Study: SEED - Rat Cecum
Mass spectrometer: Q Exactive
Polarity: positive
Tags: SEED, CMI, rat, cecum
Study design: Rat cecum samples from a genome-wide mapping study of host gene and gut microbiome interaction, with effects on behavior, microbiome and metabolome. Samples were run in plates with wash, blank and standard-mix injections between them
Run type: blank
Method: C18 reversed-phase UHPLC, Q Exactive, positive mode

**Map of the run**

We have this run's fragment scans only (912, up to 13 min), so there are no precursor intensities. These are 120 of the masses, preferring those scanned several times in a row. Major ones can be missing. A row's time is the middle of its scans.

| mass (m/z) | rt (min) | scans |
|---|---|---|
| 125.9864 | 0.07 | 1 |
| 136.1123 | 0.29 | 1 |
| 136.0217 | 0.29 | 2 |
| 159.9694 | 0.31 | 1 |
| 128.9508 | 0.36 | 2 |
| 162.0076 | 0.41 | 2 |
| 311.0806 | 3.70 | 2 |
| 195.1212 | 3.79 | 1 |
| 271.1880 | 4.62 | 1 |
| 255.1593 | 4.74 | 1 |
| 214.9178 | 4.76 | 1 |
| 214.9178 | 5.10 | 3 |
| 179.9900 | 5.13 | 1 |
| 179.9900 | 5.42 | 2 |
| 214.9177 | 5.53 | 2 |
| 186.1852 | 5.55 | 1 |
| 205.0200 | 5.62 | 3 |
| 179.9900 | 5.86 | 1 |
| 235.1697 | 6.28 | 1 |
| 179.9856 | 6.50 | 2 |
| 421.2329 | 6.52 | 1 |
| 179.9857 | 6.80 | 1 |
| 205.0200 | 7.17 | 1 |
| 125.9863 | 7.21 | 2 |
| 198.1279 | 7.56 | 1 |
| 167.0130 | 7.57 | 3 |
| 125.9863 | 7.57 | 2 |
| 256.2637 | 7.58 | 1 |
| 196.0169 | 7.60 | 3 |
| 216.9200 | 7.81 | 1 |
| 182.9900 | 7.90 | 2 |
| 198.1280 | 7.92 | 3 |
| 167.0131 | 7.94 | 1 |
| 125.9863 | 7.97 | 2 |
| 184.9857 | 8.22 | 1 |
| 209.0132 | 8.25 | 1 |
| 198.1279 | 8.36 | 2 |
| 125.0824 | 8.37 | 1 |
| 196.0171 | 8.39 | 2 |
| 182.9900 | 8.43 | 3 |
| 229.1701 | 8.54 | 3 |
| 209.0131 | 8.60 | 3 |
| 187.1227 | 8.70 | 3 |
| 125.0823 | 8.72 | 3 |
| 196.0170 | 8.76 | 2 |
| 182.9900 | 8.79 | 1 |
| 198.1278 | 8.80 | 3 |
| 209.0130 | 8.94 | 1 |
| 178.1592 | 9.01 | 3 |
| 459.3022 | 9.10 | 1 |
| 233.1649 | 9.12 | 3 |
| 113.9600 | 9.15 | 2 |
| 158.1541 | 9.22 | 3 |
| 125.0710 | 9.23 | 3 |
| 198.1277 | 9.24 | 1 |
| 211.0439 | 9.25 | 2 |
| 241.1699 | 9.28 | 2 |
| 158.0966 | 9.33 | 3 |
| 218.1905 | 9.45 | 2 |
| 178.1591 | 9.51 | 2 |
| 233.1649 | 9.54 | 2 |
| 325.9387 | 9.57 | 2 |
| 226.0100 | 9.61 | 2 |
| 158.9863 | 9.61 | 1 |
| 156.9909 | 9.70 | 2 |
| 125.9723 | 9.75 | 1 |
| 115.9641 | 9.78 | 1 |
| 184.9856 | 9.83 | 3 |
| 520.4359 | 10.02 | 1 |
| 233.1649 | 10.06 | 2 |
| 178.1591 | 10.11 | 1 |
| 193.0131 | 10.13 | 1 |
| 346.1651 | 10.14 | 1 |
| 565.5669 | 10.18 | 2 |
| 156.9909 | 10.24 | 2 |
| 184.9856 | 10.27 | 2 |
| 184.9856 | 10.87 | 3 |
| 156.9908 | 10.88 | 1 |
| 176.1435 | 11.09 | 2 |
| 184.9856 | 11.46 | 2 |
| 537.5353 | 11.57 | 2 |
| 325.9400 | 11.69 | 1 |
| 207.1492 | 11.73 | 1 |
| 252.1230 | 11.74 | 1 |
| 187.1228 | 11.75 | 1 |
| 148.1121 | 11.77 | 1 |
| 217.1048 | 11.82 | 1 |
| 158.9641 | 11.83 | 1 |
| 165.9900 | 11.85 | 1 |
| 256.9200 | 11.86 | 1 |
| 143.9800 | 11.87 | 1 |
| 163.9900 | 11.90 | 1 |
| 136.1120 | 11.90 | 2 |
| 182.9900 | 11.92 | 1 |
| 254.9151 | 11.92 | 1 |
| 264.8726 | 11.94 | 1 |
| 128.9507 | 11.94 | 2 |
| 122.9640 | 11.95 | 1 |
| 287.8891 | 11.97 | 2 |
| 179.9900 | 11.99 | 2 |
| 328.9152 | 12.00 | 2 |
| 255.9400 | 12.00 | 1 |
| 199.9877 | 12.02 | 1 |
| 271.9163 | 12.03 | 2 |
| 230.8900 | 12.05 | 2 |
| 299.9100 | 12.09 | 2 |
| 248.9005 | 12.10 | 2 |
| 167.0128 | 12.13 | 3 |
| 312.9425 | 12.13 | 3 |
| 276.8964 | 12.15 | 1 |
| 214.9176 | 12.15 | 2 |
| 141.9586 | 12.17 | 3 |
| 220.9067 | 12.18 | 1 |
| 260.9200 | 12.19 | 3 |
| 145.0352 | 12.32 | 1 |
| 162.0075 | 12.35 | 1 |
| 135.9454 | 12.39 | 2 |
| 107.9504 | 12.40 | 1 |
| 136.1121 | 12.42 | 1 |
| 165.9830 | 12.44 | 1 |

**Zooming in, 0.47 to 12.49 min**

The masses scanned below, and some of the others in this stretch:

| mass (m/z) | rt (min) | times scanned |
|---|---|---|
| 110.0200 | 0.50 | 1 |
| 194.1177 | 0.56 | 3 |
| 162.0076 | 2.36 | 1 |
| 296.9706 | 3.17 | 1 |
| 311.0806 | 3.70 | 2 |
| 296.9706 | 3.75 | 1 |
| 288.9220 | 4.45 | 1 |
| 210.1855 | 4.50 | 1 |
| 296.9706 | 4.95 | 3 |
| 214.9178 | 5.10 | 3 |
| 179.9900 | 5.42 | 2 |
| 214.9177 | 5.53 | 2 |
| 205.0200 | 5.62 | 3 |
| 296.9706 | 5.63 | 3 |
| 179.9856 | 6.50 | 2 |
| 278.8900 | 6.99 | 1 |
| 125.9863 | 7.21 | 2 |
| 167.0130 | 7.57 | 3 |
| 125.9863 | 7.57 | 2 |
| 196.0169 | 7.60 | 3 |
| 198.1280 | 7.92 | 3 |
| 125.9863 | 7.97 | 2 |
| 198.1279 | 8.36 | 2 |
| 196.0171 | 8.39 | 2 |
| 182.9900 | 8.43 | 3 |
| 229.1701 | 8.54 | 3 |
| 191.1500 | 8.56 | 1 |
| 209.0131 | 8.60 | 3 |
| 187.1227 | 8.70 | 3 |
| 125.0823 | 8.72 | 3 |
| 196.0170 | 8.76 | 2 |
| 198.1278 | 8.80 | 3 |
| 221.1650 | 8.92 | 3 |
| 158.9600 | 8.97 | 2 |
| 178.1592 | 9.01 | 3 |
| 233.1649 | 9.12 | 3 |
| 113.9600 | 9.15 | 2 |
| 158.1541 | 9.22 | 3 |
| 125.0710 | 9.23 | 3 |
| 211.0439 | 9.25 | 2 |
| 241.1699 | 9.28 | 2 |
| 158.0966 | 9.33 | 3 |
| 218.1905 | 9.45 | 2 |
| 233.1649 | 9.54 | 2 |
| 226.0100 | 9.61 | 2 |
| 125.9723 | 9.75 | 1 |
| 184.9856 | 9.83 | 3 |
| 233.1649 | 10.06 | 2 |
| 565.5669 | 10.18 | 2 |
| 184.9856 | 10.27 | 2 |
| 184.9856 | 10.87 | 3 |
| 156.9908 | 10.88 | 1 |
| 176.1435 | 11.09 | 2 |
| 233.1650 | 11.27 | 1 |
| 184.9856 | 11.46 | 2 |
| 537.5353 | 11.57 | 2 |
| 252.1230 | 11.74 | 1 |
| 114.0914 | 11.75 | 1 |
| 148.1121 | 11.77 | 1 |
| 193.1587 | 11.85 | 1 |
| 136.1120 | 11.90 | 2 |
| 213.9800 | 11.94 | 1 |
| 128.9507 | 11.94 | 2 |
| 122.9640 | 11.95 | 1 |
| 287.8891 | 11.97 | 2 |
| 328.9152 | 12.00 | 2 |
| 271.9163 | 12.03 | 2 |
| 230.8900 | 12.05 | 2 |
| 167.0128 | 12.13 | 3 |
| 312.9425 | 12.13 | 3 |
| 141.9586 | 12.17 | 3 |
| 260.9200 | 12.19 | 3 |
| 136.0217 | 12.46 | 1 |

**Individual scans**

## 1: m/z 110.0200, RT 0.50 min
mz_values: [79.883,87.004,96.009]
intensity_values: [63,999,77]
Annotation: Reads as inorganic or metal-containing ion. A better scan would help confirm this. (p = 0.90)

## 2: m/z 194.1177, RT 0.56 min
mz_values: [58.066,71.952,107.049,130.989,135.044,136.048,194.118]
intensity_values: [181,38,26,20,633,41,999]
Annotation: Mass differences fit C3H9N to 135.044. Tentatively (4-carboxyphenyl)methyl-trimethylazanium, C[N+](C)(C)Cc1ccc(C(=O)O)cc1 (C11H16NO2, [M]+). (p = 0.57).
Chance of each structure for C11H16NO2 [M]+:
(4-carboxyphenyl)methyl-trimethylazanium, C[N+](C)(C)Cc1ccc(C(=O)O)cc1: 57%
(3-carboxyphenyl)methyl-trimethylazanium, C[N+](C)(C)Cc1cccc(C(=O)O)c1: 6%
other: 37%

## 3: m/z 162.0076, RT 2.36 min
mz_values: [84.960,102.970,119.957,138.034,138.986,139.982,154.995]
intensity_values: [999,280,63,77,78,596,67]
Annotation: Reads as inorganic or metal-containing ion. (p = 0.80)

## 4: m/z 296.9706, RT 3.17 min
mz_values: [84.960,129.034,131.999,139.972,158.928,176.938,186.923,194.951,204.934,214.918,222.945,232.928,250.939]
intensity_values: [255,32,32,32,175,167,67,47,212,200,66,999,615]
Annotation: Reads as inorganic or metal-containing ion. (p = 0.80)

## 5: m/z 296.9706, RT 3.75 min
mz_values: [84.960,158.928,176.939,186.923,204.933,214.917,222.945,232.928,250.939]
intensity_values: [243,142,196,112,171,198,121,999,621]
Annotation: Reads as inorganic or metal-containing ion. (p = 0.80)

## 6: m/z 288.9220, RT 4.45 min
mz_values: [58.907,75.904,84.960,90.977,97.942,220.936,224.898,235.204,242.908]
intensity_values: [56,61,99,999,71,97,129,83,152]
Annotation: Reads as inorganic or metal-containing ion. A better scan would help confirm this. (p = 0.78)

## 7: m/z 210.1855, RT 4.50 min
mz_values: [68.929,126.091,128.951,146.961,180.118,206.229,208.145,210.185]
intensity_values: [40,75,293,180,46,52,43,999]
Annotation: Reads as inorganic or metal-containing ion. (p = 0.80)

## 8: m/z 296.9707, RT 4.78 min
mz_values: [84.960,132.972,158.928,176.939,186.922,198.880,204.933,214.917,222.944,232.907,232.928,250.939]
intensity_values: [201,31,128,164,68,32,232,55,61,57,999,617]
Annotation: Reads as inorganic or metal-containing ion. (p = 0.80)

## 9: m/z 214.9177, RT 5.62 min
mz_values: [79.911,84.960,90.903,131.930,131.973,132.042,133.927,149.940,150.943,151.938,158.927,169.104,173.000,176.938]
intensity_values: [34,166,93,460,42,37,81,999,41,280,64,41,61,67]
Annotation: Reads as inorganic or metal-containing ion. (p = 0.80)

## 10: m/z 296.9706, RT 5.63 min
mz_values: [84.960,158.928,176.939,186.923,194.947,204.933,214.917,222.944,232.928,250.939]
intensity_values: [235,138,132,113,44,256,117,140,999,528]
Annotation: Reads as inorganic or metal-containing ion. (p = 0.80)

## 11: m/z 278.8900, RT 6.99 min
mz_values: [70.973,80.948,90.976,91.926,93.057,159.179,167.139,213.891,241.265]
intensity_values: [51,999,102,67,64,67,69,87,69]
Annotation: Reads as inorganic or metal-containing ion. (p = 0.65)

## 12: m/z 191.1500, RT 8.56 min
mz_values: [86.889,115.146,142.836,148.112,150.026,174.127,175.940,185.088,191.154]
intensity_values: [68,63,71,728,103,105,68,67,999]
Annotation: Not annotated.

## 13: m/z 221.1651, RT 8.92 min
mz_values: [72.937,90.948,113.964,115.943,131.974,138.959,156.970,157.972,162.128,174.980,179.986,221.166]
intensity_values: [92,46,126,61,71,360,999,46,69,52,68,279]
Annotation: Reads as inorganic or metal-containing ion. (p = 0.80)

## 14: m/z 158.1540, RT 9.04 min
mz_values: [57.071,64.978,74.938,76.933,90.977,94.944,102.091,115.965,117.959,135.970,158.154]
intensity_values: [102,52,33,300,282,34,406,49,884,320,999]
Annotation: Mass differences fit C4H8 to 102.091. Assigned product ions: 102.091 C5H12NO+, 57.071 C4H9+. C9H20NO+; most likely C9H19NO as [M+H]+. No structure assigned.

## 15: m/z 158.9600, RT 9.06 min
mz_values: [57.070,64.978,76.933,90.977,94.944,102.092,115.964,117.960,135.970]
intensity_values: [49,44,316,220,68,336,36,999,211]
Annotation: Reads as inorganic or metal-containing ion. (p = 0.80)

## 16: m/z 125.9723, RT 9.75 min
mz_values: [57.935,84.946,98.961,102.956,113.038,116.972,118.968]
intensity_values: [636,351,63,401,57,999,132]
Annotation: Reads as inorganic or metal-containing ion. (p = 0.80)

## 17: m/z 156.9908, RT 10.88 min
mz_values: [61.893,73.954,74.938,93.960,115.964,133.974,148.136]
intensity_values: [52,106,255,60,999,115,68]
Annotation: Reads as inorganic or metal-containing ion. (p = 0.80)

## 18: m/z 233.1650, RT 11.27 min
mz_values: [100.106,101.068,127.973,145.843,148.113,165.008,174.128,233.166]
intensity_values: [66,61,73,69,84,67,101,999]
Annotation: Best ion formula, uncertain: C14H21N2O+. A better scan would help confirm this.

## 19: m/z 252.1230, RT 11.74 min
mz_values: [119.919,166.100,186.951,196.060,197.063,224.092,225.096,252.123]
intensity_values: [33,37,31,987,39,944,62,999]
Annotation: Mass differences fit C2H4 to 224.092, C4H8 to 196.060. Assigned ions: 224.092 C11H14NO4+, 196.060 C9H10NO4+. [M+H]+ of C13H17NO4, probably CCOC(=O)c1cc(C(=O)OCC)c(C)nc1C. (p = 0.73).
Chance of each structure for C13H17NO4 [M+H]+:
CCOC(=O)c1cc(C(=O)OCC)c(C)nc1C: 73%
other: 27%

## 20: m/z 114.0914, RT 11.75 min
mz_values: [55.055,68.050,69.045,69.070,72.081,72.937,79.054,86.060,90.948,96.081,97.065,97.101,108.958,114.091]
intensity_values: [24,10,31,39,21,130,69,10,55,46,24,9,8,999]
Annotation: Mass differences fit NH3 to 97.065, H2O to 96.081, H2O + NH3 to 79.054, CH3NO to 69.070. Assigned product ions: 96.081 C6H10N+, 79.054 C6H7+. Tentatively Caprolactam, OC1=NCCCCC1 (C6H11NO, [M+H]+). (p = 0.66).
Chance of each structure:
Caprolactam, OC1=NCCCCC1 as [M+H]+: 66%
Aminocaproic acid, NCCCCCC(=O)O as [M+H-H2O]+: 4%
other: 30%

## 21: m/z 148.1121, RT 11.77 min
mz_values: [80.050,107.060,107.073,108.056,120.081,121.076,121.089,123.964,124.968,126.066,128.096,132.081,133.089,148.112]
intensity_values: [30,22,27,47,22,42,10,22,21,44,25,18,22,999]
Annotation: Mass differences fit C2H4 to 120.081, C5H8 to 80.050. Best ion formula, uncertain: C10H14N+.

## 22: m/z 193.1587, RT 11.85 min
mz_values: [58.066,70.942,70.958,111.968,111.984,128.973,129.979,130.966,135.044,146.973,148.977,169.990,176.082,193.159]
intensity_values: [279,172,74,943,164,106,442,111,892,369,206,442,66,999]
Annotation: Best ion formula, uncertain: C13H21O+. This spectrum alone may not be enough to confirm it. Much of the strong signal is not assigned to this ion.

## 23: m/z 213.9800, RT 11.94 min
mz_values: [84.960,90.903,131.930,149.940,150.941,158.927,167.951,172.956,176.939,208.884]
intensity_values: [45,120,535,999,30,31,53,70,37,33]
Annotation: Reads as inorganic or metal-containing ion. (p = 0.80)

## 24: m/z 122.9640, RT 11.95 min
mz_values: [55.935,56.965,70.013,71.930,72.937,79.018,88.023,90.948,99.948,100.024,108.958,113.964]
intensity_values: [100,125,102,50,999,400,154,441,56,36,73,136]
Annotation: Reads as inorganic or metal-containing ion. (p = 0.80)

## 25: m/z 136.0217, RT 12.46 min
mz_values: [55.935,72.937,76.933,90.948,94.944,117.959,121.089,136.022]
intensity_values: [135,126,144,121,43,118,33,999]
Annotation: Reads as inorganic or metal-containing ion. (p = 0.80)

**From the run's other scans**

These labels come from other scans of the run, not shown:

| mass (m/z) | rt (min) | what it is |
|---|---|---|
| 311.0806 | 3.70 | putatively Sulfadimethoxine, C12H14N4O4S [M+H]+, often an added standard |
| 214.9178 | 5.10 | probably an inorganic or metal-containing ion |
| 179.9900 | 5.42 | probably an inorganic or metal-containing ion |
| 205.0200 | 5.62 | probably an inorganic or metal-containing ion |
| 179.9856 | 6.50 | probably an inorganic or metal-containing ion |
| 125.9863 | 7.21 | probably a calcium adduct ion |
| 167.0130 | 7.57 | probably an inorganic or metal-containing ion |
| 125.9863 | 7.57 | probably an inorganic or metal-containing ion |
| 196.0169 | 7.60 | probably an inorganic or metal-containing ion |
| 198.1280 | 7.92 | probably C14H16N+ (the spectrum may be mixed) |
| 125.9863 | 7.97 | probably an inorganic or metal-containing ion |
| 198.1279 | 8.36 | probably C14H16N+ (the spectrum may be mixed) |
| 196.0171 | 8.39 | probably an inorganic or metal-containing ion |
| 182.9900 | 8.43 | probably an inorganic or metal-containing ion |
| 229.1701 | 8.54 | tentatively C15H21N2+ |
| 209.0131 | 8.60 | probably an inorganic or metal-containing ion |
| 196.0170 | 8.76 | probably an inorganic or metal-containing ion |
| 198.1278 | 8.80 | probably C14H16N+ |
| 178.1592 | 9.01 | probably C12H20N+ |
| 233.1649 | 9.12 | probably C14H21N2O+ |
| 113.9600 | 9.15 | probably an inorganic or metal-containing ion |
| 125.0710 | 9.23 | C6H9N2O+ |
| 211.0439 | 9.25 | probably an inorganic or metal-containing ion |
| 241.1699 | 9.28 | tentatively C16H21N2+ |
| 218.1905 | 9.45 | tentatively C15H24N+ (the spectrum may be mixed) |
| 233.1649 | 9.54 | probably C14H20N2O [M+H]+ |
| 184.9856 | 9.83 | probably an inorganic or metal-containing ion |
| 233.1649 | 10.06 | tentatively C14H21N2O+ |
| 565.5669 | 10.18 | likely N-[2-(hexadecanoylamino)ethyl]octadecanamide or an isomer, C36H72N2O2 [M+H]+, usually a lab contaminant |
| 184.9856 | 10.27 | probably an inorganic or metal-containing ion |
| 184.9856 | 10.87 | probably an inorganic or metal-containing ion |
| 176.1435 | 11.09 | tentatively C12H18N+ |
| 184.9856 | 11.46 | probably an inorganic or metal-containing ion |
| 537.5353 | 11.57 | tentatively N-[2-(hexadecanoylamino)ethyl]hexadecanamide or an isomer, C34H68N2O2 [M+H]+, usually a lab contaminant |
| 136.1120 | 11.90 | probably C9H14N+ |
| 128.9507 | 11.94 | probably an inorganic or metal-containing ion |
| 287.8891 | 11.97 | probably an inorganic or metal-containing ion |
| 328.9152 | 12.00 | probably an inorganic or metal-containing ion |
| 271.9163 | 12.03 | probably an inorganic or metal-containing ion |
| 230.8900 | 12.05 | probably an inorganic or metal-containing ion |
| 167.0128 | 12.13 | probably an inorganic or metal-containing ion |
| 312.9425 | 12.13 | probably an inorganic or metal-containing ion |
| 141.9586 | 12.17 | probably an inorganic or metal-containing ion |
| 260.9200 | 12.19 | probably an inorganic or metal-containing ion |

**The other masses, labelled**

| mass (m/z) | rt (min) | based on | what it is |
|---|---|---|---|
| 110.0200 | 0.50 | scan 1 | probably an inorganic or metal-containing ion |
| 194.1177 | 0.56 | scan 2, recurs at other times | tentatively (4-carboxyphenyl)methyl-trimethylazanium, C11H16NO2 [M]+, usually a lab contaminant (perhaps background, or a peak's tail) |
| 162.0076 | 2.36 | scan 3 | probably an inorganic or metal-containing ion |
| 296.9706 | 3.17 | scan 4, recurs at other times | probably an inorganic or metal-containing ion (perhaps background, or a peak's tail) |
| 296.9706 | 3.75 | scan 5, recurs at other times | probably an inorganic or metal-containing ion (perhaps background, or a peak's tail) |
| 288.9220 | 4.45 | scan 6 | probably an inorganic or metal-containing ion |
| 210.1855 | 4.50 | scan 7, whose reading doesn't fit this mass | unlabelled |
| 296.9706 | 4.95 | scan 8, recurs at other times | probably an inorganic or metal-containing ion (perhaps background, or a peak's tail) |
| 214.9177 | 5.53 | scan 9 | probably an inorganic or metal-containing ion |
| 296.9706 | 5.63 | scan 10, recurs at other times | probably an inorganic or metal-containing ion (perhaps background, or a peak's tail) |
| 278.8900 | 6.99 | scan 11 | probably an inorganic or metal-containing ion |
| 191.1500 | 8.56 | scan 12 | unlabelled |
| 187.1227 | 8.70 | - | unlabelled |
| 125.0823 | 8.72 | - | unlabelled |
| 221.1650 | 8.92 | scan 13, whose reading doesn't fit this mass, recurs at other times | unlabelled (perhaps background, or a peak's tail) |
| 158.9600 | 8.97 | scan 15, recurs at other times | probably an inorganic or metal-containing ion (perhaps background, or a peak's tail) |
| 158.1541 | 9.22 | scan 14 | probably C9H19NO [M+H]+ |
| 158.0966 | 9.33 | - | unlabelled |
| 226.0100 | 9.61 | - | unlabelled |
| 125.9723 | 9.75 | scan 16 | probably an inorganic or metal-containing ion |
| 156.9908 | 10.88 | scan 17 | probably an inorganic or metal-containing ion |
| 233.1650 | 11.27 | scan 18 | tentatively C14H21N2O+ |
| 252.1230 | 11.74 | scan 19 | likely CCOC(=O)c1cc(C(=O)OCC)c(C)nc1C, C13H17NO4 [M+H]+ |
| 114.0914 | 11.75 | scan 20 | tentatively Caprolactam, C6H11NO [M+H]+, usually a lab contaminant |
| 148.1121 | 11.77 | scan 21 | tentatively C10H14N+ |
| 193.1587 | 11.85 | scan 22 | tentatively C13H21O+ (the spectrum may be mixed) |
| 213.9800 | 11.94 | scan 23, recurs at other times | probably an inorganic or metal-containing ion (perhaps background, or a peak's tail) |
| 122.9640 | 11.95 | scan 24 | probably an inorganic or metal-containing ion |
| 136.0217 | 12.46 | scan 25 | probably an inorganic or metal-containing ion |